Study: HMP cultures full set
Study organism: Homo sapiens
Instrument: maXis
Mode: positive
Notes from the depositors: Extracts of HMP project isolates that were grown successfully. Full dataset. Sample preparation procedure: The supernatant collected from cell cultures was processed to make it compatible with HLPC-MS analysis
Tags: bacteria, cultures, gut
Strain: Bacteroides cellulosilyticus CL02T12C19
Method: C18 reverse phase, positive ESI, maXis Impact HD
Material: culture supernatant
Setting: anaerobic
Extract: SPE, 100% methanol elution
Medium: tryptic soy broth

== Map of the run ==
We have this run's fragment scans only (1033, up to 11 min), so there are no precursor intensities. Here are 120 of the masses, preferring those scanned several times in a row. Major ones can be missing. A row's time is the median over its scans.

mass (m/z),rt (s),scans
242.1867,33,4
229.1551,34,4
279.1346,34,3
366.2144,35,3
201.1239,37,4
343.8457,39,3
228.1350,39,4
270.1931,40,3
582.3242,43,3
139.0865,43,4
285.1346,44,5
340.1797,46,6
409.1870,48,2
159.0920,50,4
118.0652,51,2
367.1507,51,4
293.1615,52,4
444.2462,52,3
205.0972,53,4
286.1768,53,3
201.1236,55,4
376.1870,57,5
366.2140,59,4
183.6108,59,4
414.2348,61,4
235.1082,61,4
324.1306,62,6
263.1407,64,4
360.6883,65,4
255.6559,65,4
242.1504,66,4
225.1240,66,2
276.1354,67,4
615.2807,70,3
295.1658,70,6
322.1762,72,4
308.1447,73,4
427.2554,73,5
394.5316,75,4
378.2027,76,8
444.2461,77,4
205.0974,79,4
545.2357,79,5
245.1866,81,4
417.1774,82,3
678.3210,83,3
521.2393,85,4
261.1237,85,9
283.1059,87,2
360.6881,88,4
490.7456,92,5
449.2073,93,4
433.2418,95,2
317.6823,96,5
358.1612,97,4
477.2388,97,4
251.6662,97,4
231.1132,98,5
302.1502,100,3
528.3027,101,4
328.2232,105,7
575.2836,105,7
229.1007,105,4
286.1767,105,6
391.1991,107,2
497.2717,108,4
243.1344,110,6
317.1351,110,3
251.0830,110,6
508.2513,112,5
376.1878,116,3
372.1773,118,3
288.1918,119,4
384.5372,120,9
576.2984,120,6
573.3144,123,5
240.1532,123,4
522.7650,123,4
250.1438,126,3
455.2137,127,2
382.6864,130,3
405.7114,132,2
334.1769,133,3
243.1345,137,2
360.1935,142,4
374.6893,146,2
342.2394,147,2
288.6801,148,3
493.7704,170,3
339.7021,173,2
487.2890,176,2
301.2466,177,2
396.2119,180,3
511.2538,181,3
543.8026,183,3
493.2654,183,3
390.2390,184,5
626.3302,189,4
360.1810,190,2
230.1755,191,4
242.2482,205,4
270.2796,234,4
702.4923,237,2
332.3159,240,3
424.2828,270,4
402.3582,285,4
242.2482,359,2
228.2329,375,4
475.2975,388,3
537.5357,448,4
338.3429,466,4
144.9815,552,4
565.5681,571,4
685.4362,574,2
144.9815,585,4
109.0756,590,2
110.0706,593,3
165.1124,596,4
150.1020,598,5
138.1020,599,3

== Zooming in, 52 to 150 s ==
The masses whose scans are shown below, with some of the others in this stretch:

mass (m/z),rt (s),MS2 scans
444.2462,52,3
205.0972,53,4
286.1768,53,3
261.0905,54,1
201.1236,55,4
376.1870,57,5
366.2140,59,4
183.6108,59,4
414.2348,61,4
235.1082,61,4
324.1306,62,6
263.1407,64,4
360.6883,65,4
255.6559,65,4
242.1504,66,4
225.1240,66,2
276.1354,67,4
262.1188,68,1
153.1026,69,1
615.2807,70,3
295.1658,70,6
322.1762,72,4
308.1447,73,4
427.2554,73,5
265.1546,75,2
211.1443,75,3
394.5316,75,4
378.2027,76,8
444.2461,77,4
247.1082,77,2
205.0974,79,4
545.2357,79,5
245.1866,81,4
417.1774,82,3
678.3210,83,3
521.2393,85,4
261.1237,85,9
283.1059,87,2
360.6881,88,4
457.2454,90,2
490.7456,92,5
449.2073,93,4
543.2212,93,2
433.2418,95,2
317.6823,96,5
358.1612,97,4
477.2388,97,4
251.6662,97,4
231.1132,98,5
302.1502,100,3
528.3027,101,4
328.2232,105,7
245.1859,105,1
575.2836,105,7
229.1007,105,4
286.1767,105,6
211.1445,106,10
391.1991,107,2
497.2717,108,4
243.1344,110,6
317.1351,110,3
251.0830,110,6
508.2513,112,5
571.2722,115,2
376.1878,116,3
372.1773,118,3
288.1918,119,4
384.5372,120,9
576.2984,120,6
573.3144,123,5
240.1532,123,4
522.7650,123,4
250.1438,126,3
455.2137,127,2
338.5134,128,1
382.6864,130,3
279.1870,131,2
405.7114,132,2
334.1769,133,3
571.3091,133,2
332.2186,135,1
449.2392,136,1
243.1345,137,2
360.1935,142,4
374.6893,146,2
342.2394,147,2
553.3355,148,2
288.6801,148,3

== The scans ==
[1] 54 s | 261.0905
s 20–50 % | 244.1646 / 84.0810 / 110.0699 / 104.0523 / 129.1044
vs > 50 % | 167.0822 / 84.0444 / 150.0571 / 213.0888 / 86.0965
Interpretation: Ion C10H17N2O4S+, likely [M+H]+ of C10H16N2O4S; structure open. Likely class: Carboxylic acids and derivatives.
Structure candidates for C10H16N2O4S [M+H]+, most likely first:
PyroGlu-Met, CSCCC(NC(=O)C1CCC(=O)N1)C(=O)O 0.23
none of these 0.77
Assigned peaks:
84.0444 C4H6NO+
84.0810 C5H10N+
86.0965 C5H12N+
104.0523 C4H10NS+
150.0571 C5H12NO2S+
167.0822 C8H11N2O2+

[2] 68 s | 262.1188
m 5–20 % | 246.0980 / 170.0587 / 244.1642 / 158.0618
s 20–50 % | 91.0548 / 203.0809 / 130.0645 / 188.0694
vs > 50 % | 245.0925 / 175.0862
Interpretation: Tentatively Glycyl-tryptophan, NCC(=O)NC(Cc1c[nH]c2ccccc12)C(=O)O or a related isomer (C13H15N3O3, [M+H]+). A better scan would help confirm this.
Assigned peaks:
91.0548 C7H7+
130.0645 C9H8N+
170.0587 C11H8NO+
175.0862 C10H11N2O+
188.0694 C11H10NO2+
203.0809 C11H11N2O2+
245.0925 C13H13N2O3+

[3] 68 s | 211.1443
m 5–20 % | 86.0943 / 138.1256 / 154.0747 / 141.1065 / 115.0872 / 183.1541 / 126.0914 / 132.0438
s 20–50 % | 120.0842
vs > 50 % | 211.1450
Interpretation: The ion is C11H19N2O2+.

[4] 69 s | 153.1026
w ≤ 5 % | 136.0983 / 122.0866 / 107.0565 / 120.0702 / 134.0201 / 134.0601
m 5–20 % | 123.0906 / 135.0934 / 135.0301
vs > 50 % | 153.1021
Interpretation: The ion is C8H13N2O+. A better scan would help confirm this.

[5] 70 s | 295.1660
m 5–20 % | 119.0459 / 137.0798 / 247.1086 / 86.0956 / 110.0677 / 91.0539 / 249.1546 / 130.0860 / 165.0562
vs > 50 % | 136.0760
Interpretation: Formula C15H22N2O4, ion [M+H]+. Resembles H-Tyr-Leu-OH (CC(C)CC(NC(=O)C(N)Cc1ccc(O)cc1)C(=O)O) but not peak for peak; possibly an isomer. The isomer H-Tyr-Ile-OH (CCC(C)C(NC(=O)C(N)Cc1ccc(O)cc1)C(=O)O) fits about as well.
Assigned peaks:
86.0956 C5H12N+
91.0539 C7H7+
119.0459 C3H7N2O3+
130.0860 C6H12NO2+
136.0760 C8H10NO+

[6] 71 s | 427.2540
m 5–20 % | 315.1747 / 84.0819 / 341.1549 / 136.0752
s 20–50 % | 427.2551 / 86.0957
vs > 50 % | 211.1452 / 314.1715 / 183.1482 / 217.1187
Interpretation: Ion C20H35N4O6+, likely [M+H]+ of C20H34N4O6; structure open.
Structure candidates for C20H34N4O6 [M+H]+, most likely first:
CC(C)CC(N)C(=O)N1CCCC1C(=O)N1CCCC1C(=O)NC(C(=O)O)C(C)O (in silico) 0.12
CCC(C)C(N)C(=O)N1CCCC1C(=O)N1CCCC1C(=O)NC(C(=O)O)C(C)O (in silico) 0.08
none of these 0.80
Assigned peaks:
86.0957 C5H12N+
136.0752 C8H10NO+
183.1482 C10H19N2O+
211.1452 C11H19N2O2+
217.1187 C9H17N2O4+
314.1715 C14H24N3O5+
341.1549 C15H23N3O6+•
427.2551 C20H35N4O6+ (precursor)

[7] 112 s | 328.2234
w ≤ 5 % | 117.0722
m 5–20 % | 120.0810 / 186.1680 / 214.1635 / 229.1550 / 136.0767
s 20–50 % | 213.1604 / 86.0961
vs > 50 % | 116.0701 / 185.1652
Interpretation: Ion C16H30N3O4+, likely [M+H]+ of C16H29N3O4; structure open.
Structure candidates for C16H29N3O4 [M+H]+, most likely first:
Ile-Val-Pro, CCC(C)C(N)C(=O)NC(C(=O)N1CCCC1C(=O)O)C(C)C 0.10
Val-Ile-Pro, CCC(C)C(NC(=O)C(N)C(C)C)C(=O)N1CCCC1C(=O)O 0.08
Leu-Val-Pro, CC(C)CC(N)C(=O)NC(C(=O)N1CCCC1C(=O)O)C(C)C 0.06
Val-Leu-Pro, CC(C)CC(NC(=O)C(N)C(C)C)C(=O)N1CCCC1C(=O)O 0.04
none of these 0.72
Assigned peaks:
86.0961 C5H12N+
116.0701 C5H10NO2+
120.0810 C8H10N+
185.1652 C10H21N2O+
213.1604 C11H21N2O2+
229.1550 C11H21N2O3+

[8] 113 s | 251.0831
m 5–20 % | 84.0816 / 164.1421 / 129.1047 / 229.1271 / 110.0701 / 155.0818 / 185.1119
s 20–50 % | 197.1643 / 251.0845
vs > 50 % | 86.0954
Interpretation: Ion C10H16N2NaO2S+, likely [M+Na]+ of C10H16N2O2S; structure open. Another ion of the same compound would help confirm this.
Assigned peaks:
84.0816 C5H10N+
86.0954 C5H12N+
251.0845 C10H16N2NaO2S+ (precursor)

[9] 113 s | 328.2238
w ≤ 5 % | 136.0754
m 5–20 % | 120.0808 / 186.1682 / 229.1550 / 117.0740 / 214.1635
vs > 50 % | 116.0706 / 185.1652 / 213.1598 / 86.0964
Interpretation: Ion C16H30N3O4+, likely [M+H]+ of C16H29N3O4; structure open. Likely class: Carboxylic acids and derivatives.
Structure candidates for C16H29N3O4 [M+H]+, most likely first:
Ile-Val-Pro, CCC(C)C(N)C(=O)NC(C(=O)N1CCCC1C(=O)O)C(C)C 0.10
Val-Ile-Pro, CCC(C)C(NC(=O)C(N)C(C)C)C(=O)N1CCCC1C(=O)O 0.08
Leu-Val-Pro, CC(C)CC(N)C(=O)NC(C(=O)N1CCCC1C(=O)O)C(C)C 0.06
Val-Leu-Pro, CC(C)CC(NC(=O)C(N)C(C)C)C(=O)N1CCCC1C(=O)O 0.04
none of these 0.72
Assigned peaks:
86.0964 C5H12N+
116.0706 C5H10NO2+
120.0808 C8H10N+
136.0754 C8H10NO+
185.1652 C10H21N2O+
213.1598 C11H21N2O2+
229.1550 C11H21N2O3+

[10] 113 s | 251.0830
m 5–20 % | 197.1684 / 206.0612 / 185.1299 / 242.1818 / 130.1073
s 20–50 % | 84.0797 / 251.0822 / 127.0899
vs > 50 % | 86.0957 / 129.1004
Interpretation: Ion C10H16N2NaO2S+, likely [M+Na]+ of C10H16N2O2S; structure open. Likely class: Carboxylic acids and derivatives. Another ion of the same compound would help confirm this.
Assigned peaks:
84.0797 C5H10N+
86.0957 C5H12N+
206.0612 C9H13NNaOS+
251.0822 C10H16N2NaO2S+ (precursor)

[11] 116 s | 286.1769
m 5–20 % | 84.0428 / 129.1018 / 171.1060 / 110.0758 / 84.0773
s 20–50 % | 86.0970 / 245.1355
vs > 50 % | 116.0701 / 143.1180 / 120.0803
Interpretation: Tentative composition C13H24N3O4+.
Structure candidates for C13H23N3O4 [M+H]+, most likely first:
CC(C)CC(N)C(=O)NCC(=O)N1CCCC1C(=O)O 0.21
Gly-Leu-Pro, CC(C)CC(NC(=O)CN)C(=O)N1CCCC1C(=O)O 0.09
Gly-Ile-Pro, CCC(C)C(NC(=O)CN)C(=O)N1CCCC1C(=O)O 0.06
Ile-Gly-Pro, CCC(C)C(N)C(=O)NCC(=O)N1CCCC1C(=O)O 0.05
Ala-Val-Pro, CC(N)C(=O)NC(C(=O)N1CCCC1C(=O)O)C(C)C 0.04
none of these 0.55
Assigned peaks:
86.0970 C5H12N+
116.0701 C5H10NO2+
120.0803 C8H10N+
129.1018 C6H13N2O+
143.1180 C7H15N2O+

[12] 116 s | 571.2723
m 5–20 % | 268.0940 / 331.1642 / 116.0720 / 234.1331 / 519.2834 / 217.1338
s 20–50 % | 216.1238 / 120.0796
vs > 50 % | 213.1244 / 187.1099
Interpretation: Ion C24H39N6O10+, likely [M+H]+ of C24H38N6O10; structure open. A better scan would help confirm this.
Assigned peaks:
120.0796 C8H10N+
213.1244 C10H17N2O3+
217.1338 C13H17N2O+
331.1642 C18H23N2O4+

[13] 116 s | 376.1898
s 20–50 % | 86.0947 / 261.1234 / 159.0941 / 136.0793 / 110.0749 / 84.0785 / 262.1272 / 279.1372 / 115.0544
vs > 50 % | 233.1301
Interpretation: Tentative composition C16H30N3O5S+.
Structure candidates for C16H29N3O5S [M+H]+, most likely first:
CC(C)CC(NC(=O)C(N)CCS(C)=O)C(=O)N1CCCC1C(=O)O (in silico) 0.03
CCC(C)C(NC(=O)C(N)CCS(C)=O)C(=O)N1CCCC1C(=O)O (in silico) 0.03
CC(C)CC(N)C(=O)NC(CCS(C)=O)C(=O)N1CCCC1C(=O)O (in silico) 0.03
CCC(C)C(N)C(=O)NC(CCS(C)=O)C(=O)N1CCCC1C(=O)O (in silico) 0.03
none of these 0.88
Assigned peaks:
115.0544 C9H7+
136.0793 C5H14NOS+
159.0941 C7H15N2S+
233.1301 C10H21N2O2S+
261.1234 C14H17N2O3+
262.1272 C15H20NOS+
279.1372 C11H23N2O4S+

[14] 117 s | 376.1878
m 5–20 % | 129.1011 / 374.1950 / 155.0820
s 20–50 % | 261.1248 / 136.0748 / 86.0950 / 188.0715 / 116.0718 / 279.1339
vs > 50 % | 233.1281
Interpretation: Tentatively Pro-Tyr-Pro, O=C(NC(Cc1ccc(O)cc1)C(=O)N1CCCC1C(=O)O)C1CCCN1 or a related isomer (C19H25N3O5, [M+H]+). A better scan would help confirm this.
Assigned peaks:
86.0950 C5H12N+
129.1011 C6H13N2O+
136.0748 C8H10NO+
155.0820 C7H11N2O2+
188.0715 C11H10NO2+
233.1281 C13H17N2O2+
279.1339 C14H19N2O4+

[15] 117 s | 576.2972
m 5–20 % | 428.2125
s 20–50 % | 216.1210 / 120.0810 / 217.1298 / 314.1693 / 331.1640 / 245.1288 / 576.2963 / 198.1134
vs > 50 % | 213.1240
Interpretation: By mass alone: 120.0810 C8H10N+. Often a marker: 120.0810 (phenylalanine immonium); isomers are possible.

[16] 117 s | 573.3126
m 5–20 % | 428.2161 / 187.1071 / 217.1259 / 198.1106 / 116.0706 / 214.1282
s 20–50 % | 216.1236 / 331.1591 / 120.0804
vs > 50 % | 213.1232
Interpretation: Ion C26H45N4O10+, likely [M+H]+ of C26H44N4O10; structure open.
Assigned peaks:
116.0706 C5H10NO2+
120.0804 C8H10N+
187.1071 C8H15N2O3+
213.1232 C10H17N2O3+
216.1236 C10H18NO4+
428.2161 C23H30N3O5+

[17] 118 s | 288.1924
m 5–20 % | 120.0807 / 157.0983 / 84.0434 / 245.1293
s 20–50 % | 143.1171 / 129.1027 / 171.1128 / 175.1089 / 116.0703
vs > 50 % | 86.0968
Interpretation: Ion C13H26N3O4+, likely [M+H]+ of C13H25N3O4; structure open.
Structure candidates for C13H25N3O4 [M+H]+, most likely first:
Gly-Val-Leu, CC(C)CC(NC(=O)C(NC(=O)CN)C(C)C)C(=O)O 0.10
Gly-Leu-Val, CC(C)CC(NC(=O)CN)C(=O)NC(C(=O)O)C(C)C 0.08
Leu-Gly-Val, CC(C)CC(N)C(=O)NCC(=O)NC(C(=O)O)C(C)C 0.07
Gly-Ile-Val, CCC(C)C(NC(=O)CN)C(=O)NC(C(=O)O)C(C)C 0.06
Gly-Val-Ile, CCC(C)C(NC(=O)C(NC(=O)CN)C(C)C)C(=O)O 0.05
none of these 0.64
Assigned peaks:
84.0434 C4H6NO+
86.0968 C5H12N+
116.0703 C5H10NO2+
120.0807 C8H10N+
129.1027 C6H13N2O+
143.1171 C7H15N2O+
171.1128 C8H15N2O2+
175.1089 C10H13N3+•

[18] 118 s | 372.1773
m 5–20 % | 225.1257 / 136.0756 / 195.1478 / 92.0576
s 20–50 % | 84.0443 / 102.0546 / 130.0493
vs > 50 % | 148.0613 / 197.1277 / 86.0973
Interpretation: Ion C16H26N3O7+, likely [M+H]+ of C16H25N3O7; structure open. A better scan would help confirm this.
Structure candidates, most likely first:
CC(C)CC(NC(=O)C1CCC(=O)N1)C(=O)NC(CCC(=O)O)C(=O)O as [M+H]+ (in silico) 0.12
Glu-Leu-Glu, CC(C)CC(NC(=O)C(N)CCC(=O)O)C(=O)NC(CCC(=O)O)C(=O)O as [M+H-H2O]+ 0.08
none of these 0.80
Assigned peaks:
84.0443 C4H6NO+
86.0973 C5H12N+
102.0546 C4H8NO2+
130.0493 C5H8NO3+
136.0756 C8H10NO+
148.0613 C5H10NO4+
195.1478 C11H19N2O+
197.1277 C10H17N2O2+
225.1257 C14H15N3+•

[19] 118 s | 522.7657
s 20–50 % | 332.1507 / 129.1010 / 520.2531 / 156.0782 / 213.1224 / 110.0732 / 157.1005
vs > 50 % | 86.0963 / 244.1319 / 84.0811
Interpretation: By mass alone: 157.1005 C12H13+, 86.0963 C5H12N+, 84.0811 C5H10N+. Often a marker: 86.0963 (leucine or isoleucine immonium), 84.0811 (lysine or pipecolate immonium); isomers are possible.

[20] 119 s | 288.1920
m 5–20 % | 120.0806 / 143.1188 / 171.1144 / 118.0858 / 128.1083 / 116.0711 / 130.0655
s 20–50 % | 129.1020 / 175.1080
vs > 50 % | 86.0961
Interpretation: Ion C13H26N3O4+, likely [M+H]+ of C13H25N3O4; structure open. Likely class: Polypeptides.
Structure candidates for C13H25N3O4 [M+H]+, most likely first:
Leu-Gly-Val, CC(C)CC(N)C(=O)NCC(=O)NC(C(=O)O)C(C)C 0.28
Ile-Gly-Val, CCC(C)C(N)C(=O)NCC(=O)NC(C(=O)O)C(C)C 0.17
none of these 0.55
Assigned peaks:
86.0961 C5H12N+
116.0711 C5H10NO2+
118.0858 C5H12NO2+
120.0806 C8H10N+
129.1020 C6H13N2O+
130.0655 C9H8N+
143.1188 C7H15N2O+
175.1080 C7H15N2O3+

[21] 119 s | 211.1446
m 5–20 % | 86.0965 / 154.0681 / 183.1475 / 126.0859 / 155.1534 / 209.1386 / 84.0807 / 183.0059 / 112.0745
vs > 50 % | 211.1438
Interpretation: Ion C11H19N2O2+, likely [M+H]+ of C11H18N2O2; structure open.

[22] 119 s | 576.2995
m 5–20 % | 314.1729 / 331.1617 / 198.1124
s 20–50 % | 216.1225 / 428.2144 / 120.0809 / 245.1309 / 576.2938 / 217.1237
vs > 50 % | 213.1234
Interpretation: Tentative composition C28H42N5O8+. A better scan would help confirm this.
Assigned peaks:
120.0809 C8H10N+
198.1124 C10H16NO3+
213.1234 C10H17N2O3+
245.1309 C19H17+
331.1617 C13H23N4O6+

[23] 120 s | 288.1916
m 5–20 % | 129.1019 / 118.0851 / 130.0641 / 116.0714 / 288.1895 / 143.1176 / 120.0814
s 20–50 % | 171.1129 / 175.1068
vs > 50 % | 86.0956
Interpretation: Ion C13H26N3O4+, likely [M+H]+ of C13H25N3O4; structure open. Likely class: Polypeptides.
Structure candidates for C13H25N3O4 [M+H]+, most likely first:
Leu-Gly-Val, CC(C)CC(N)C(=O)NCC(=O)NC(C(=O)O)C(C)C 0.28
Ile-Gly-Val, CCC(C)C(N)C(=O)NCC(=O)NC(C(=O)O)C(C)C 0.17
none of these 0.55
Assigned peaks:
86.0956 C5H12N+
116.0714 C5H10NO2+
118.0851 C5H12NO2+
120.0814 C8H10N+
129.1019 C6H13N2O+
130.0641 C9H8N+
143.1176 C7H15N2O+
171.1129 C8H15N2O2+
175.1068 C7H15N2O3+
288.1895 C13H26N3O4+ (precursor)

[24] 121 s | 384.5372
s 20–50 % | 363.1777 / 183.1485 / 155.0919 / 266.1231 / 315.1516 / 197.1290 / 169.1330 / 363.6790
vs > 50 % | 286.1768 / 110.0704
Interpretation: No annotation.

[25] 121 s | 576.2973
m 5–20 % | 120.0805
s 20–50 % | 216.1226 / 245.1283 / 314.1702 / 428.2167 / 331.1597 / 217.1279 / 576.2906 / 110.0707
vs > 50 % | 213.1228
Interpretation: By mass alone: 120.0805 C8H10N+. Often a marker: 120.0805 (phenylalanine immonium); isomers are possible.

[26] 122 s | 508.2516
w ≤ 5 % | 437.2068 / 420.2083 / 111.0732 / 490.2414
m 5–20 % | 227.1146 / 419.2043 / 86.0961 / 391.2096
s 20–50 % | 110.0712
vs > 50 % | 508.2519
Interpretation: Ion C22H34N7O7+, likely [M+H]+ of C22H33N7O7; structure open.
Structure candidates for C22H33N7O7 [M+H]+, most likely first:
CCC(C)C(NC(=O)CNC(=O)C1CCC(=O)N1)C(=O)NC(Cc1cnc[nH]1)C(=O)NC(C)C(=O)O (in silico) 0.21
none of these 0.79
Assigned peaks:
86.0961 C5H12N+
110.0712 C5H8N3+
391.2096 C18H27N6O4+
419.2043 C19H27N6O5+
490.2414 C22H32N7O6+
508.2519 C22H34N7O7+ (precursor)

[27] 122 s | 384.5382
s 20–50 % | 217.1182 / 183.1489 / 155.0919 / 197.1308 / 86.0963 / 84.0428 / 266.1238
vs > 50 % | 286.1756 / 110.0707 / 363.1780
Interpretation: By mass alone: 86.0963 C5H12N+. Often a marker: 86.0963 (leucine or isoleucine immonium); isomers are possible.

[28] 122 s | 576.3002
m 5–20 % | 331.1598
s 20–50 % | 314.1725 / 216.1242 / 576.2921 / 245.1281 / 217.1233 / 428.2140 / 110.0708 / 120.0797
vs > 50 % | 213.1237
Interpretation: Tentative composition C28H42N5O8+. A better scan would help confirm this.
Assigned peaks:
110.0708 C5H8N3+
120.0797 C8H10N+
213.1237 C10H17N2O3+
217.1233 C14H17O2+
245.1281 C14H17N2O2+
331.1598 C13H23N4O6+

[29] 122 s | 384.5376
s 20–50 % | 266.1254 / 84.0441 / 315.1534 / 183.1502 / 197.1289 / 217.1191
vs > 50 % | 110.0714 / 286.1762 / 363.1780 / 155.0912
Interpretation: By mass alone: 84.0441 C4H6NO+. Often a marker: 84.0441 (glutamate or glutamine fragment); isomers are possible.

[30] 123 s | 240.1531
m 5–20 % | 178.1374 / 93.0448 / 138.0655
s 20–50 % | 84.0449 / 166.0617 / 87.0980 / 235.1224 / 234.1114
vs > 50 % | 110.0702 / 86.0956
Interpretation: By mass alone: 86.0956 C5H12N+. Often a marker: 86.0956 (leucine or isoleucine immonium); isomers are possible.

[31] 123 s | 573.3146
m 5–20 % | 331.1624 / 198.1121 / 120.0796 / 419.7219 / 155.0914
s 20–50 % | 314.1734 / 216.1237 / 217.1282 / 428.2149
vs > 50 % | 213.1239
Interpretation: Ion C26H45N4O10+, likely [M+H]+ of C26H44N4O10; structure open. A better scan would help confirm this.
Assigned peaks:
120.0796 C8H10N+
155.0914 C6H11N4O+
198.1121 C10H16NO3+
213.1239 C10H17N2O3+
216.1237 C10H18NO4+
217.1282 C8H17N4O3+
314.1734 C19H24NO3+
428.2149 C23H30N3O5+

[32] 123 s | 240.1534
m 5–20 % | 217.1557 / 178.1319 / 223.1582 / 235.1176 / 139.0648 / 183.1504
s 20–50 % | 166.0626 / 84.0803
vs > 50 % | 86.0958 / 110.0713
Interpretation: By mass alone: 86.0958 C5H12N+, 84.0803 C5H10N+. Often a marker: 86.0958 (leucine or isoleucine immonium), 84.0803 (lysine or pipecolate immonium); isomers are possible.

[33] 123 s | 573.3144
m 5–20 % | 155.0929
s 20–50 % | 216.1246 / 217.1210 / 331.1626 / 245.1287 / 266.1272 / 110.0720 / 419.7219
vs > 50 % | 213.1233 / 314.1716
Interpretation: Ion C26H45N4O10+, likely [M+H]+ of C26H44N4O10; structure open. A better scan would help confirm this.
Assigned peaks:
110.0720 C5H8N3+
155.0929 C6H11N4O+
213.1233 C10H17N2O3+
216.1246 C13H16N2O+•
217.1210 C14H17O2+
245.1287 C14H17N2O2+
266.1272 C16H16N3O+
314.1716 C14H24N3O5+

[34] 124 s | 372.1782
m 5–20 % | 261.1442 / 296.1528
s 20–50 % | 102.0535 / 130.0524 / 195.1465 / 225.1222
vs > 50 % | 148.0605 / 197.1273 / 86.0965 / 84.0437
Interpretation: Ion C16H26N3O7+, likely [M+H]+ of C16H25N3O7; structure open.
Structure candidates, most likely first:
CC(C)CC(NC(=O)C1CCC(=O)N1)C(=O)NC(CCC(=O)O)C(=O)O as [M+H]+ (in silico) 0.15
Glu-Leu-Glu, CC(C)CC(NC(=O)C(N)CCC(=O)O)C(=O)NC(CCC(=O)O)C(=O)O as [M+H-H2O]+ 0.10
none of these 0.75
Assigned peaks:
84.0437 C4H6NO+
86.0965 C5H12N+
102.0535 C4H8NO2+
130.0524 C8H6N2+•
148.0605 C5H10NO4+
197.1273 C10H17N2O2+
225.1222 C11H17N2O3+
261.1442 C11H21N2O5+

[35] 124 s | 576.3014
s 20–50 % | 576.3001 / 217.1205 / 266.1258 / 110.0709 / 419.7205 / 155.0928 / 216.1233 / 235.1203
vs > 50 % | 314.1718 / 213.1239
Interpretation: Ion C28H42N5O8+, likely [M+H]+ of C28H41N5O8; structure open. A better scan would help confirm this.
Assigned peaks:
110.0709 C5H8N3+
155.0928 C6H11N4O+
213.1239 C10H17N2O3+
235.1203 C13H17NO3+•
576.3001 C28H42N5O8+ (precursor)

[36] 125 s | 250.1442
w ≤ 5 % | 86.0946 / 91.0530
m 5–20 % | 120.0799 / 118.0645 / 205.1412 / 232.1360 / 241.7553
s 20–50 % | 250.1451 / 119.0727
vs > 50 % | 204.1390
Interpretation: The ion is C14H20NO3+.
Assigned peaks:
91.0530 C7H7+
118.0645 C8H8N+
119.0727 C8H9N+•
120.0799 C8H10N+
204.1390 C13H18NO+
250.1451 C14H20NO3+ (precursor)

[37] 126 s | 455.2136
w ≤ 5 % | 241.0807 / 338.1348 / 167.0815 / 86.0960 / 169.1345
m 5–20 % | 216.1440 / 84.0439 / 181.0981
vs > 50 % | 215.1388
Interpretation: Ion C20H31N4O8+, likely [M+H]+ of C20H30N4O8; structure open. Likely class: Polypeptides.
Structure candidates for C20H30N4O8 [M+H]+, most likely first:
CC(C)C(NC(=O)C1CCCN1C(=O)C(CCC(=O)O)NC(=O)C1CCC(=O)N1)C(=O)O (in silico) 0.22
none of these 0.78
Assigned peaks:
84.0439 C4H6NO+
181.0981 C9H13N2O2+
215.1388 C10H19N2O3+
241.0807 C10H13N2O5+
338.1348 C15H20N3O6+

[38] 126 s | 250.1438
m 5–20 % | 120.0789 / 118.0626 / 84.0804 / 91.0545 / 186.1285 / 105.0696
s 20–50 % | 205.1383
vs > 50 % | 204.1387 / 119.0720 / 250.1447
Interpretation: The ion is C14H20NO3+. Likely class: Carboxylic acids and derivatives.
Assigned peaks:
84.0804 C5H10N+
91.0545 C7H7+
105.0696 C8H9+
119.0720 C8H9N+•
186.1285 C13H16N+
204.1387 C13H18NO+
250.1447 C14H20NO3+ (precursor)

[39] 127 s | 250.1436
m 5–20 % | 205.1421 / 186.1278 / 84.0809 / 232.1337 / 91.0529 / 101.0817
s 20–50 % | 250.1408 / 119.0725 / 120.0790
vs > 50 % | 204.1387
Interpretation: The ion is C14H20NO3+. Likely class: Carboxylic acids and derivatives.
Assigned peaks:
84.0809 C5H10N+
91.0529 C7H7+
119.0725 C8H9N+•
186.1278 C13H16N+
204.1387 C13H18NO+
232.1337 C14H18NO2+
250.1408 C14H20NO3+ (precursor)

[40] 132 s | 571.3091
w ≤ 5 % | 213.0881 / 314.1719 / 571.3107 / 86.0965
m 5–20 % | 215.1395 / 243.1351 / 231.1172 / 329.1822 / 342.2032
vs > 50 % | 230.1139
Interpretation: Ion C25H43N6O9+, likely [M+H]+ of C25H42N6O9; structure open. Likely class: Polypeptides.
Structure candidates for C25H42N6O9 [M+H]+, most likely first:
CCC(C)C(NC(=O)C(N)CCC(=O)O)C(=O)NC(C(=O)N1CCCC1C(=O)NC(CC(N)=O)C(=O)O)C(C)C 0.49
none of these 0.51
Assigned peaks:
215.1395 C10H19N2O3+
230.1139 C9H16N3O4+
571.3107 C25H43N6O9+ (precursor)

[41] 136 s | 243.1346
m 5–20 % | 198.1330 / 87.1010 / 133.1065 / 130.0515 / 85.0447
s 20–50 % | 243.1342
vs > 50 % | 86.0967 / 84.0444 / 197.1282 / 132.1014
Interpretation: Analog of Pyroglutamylvaline (CC(C)C(NC(=O)C1CCC(=O)N1)C(=O)O); mass difference +14.0157, +CH2. Formula C11H18N2O4, [M+H]+. Probably one more CH2 (methylated form or homolog); the site is not known. Treat the relationship as a lead only.
Assigned peaks:
84.0444 C4H6NO+
86.0967 C5H12N+
132.1014 C6H14NO2+
197.1282 C10H17N2O2+
243.1342 C11H19N2O4+ (precursor)

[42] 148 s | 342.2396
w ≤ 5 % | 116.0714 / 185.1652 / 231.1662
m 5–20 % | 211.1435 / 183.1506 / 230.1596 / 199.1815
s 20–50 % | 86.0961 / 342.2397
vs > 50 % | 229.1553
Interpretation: [M+H]+ of C17H31N3O4: diprotin A, CCC(C)C(N)C(=O)N1CCCC1C(=O)NC(C(=O)O)C(C)CC, or an isomer much like it. Likely class: Carboxylic acids and derivatives.
Structure candidates for C17H31N3O4 [M+H]+, most likely first:
diprotin A, CCC(C)C(N)C(=O)N1CCCC1C(=O)NC(C(=O)O)C(C)CC 0.19
Leu-Pro-Ile, CCC(C)C(NC(=O)C1CCCN1C(=O)C(N)CC(C)C)C(=O)O 0.07
Ile-Pro-Leu, CCC(C)C(N)C(=O)N1CCCC1C(=O)NC(CC(C)C)C(=O)O 0.06
Leu-Pro-Leu, CC(C)CC(N)C(=O)N1CCCC1C(=O)NC(CC(C)C)C(=O)O 0.05
none of these 0.63
Assigned peaks:
86.0961 C5H12N+
116.0714 C5H10NO2+
199.1815 C11H23N2O+
211.1435 C11H19N2O2+
229.1553 C11H21N2O3+
342.2397 C17H32N3O4+ (precursor)

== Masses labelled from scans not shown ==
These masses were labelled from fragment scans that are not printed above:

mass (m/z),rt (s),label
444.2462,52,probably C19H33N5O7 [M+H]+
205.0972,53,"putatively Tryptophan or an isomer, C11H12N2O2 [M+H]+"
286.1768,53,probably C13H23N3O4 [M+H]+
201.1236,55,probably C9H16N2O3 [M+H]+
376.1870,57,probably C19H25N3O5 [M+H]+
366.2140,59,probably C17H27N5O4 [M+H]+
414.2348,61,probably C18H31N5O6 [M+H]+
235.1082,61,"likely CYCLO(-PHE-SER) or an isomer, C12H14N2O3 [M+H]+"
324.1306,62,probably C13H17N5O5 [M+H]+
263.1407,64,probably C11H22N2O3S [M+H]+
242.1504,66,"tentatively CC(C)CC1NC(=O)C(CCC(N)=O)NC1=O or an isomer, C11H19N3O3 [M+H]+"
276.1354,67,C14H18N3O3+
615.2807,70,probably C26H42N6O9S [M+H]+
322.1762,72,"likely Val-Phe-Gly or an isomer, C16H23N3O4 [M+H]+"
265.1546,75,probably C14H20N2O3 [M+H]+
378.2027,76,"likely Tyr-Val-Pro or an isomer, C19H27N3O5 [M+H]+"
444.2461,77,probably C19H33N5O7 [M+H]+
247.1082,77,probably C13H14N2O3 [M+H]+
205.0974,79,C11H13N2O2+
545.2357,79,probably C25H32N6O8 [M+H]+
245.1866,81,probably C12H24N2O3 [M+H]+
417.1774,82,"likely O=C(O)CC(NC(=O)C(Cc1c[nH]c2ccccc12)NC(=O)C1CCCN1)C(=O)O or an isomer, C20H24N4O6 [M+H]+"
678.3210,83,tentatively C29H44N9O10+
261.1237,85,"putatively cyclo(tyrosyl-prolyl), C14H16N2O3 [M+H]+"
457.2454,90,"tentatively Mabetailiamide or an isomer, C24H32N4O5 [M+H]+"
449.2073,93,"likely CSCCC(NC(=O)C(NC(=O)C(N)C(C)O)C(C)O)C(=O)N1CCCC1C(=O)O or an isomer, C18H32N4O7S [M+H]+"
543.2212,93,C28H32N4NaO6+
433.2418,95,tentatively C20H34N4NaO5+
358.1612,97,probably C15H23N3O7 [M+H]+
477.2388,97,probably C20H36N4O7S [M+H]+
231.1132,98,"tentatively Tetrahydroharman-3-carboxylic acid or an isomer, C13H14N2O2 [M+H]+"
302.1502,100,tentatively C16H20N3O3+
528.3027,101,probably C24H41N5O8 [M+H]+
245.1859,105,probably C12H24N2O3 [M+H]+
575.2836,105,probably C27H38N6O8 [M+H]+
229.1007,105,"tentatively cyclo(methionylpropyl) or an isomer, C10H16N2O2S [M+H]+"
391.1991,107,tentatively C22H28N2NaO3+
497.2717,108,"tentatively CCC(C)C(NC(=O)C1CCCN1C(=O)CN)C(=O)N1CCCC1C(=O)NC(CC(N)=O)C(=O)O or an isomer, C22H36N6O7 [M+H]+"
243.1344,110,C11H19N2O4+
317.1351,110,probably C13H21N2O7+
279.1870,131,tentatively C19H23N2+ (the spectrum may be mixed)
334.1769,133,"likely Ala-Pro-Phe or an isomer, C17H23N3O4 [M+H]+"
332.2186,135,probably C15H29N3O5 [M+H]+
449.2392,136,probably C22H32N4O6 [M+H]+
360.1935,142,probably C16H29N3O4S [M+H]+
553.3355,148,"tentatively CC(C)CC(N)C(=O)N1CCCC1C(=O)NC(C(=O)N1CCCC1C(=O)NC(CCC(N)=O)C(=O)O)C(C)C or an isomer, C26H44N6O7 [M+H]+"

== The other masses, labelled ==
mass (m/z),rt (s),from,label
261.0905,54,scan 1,probably C10H16N2O4S [M+H]+
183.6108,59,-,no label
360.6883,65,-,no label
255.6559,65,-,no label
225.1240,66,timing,probably [M+H-NH3]+ of the molecule that gives 242.1504 (tentatively CC(C)CC1NC(=O)C(CCC(N)=O)NC1=O or an isomer)
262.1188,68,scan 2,"tentatively Glycyl-tryptophan or an isomer, C13H15N3O3 [M+H]+"
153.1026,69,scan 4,probably C8H13N2O+
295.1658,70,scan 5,"tentatively H-Tyr-Leu-OH or an isomer, C15H22N2O4 [M+H]+"
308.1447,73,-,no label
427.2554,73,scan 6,probably C20H34N4O6 [M+H]+
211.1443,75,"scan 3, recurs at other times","probably C11H19N2O2+ (perhaps background, or a peak's tail)"
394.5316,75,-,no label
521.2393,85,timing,probably [2M+H]+ of the molecule that gives 261.1237 (putatively cyclo(tyrosyl-prolyl))
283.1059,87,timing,probably [M+Na]+ of the molecule that gives 261.1237 (putatively cyclo(tyrosyl-prolyl))
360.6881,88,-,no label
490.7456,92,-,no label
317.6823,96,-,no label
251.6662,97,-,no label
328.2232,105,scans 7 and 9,probably C16H29N3O4 [M+H]+
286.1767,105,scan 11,tentatively C13H24N3O4+
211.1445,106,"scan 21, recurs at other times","probably C11H18N2O2 [M+H]+ (perhaps background, or a peak's tail)"
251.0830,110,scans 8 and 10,probably C10H16N2O2S [M+Na]+
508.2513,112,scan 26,probably C22H33N7O7 [M+H]+
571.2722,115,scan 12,probably C24H38N6O10 [M+H]+
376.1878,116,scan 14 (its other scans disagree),"tentatively Pro-Tyr-Pro or an isomer, C19H25N3O5 [M+H]+"
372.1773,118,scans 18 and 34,probably C16H25N3O7 [M+H]+
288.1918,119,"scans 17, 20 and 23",probably C13H25N3O4 [M+H]+
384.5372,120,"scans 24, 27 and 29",no label
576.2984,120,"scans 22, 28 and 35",probably C28H41N5O8 [M+H]+
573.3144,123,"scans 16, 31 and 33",probably C26H44N4O10 [M+H]+
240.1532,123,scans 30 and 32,no label
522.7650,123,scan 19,no label
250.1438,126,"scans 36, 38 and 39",C14H20NO3+
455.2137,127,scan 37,probably C20H30N4O8 [M+H]+
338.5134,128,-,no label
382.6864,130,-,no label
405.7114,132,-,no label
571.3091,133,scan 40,probably C25H42N6O9 [M+H]+
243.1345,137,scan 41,probably C11H18N2O4 [M+H]+
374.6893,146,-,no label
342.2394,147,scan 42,"diprotin A or an isomer, C17H31N3O4 [M+H]+"
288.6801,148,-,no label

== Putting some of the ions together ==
- At 66 s, 2 masses probably come from one molecule, tentatively CC(C)CC1NC(=O)C(CCC(N)=O)NC1=O or an isomer (C11H19N3O3): 242.1504 [M+H]+ and 225.1240 [M+H-NH3]+.
- At 85 s, 3 masses probably come from one molecule, putatively cyclo(tyrosyl-prolyl) (C14H16N2O3): 261.1237 [M+H]+, 283.1059 [M+Na]+ and 521.2393 [2M+H]+.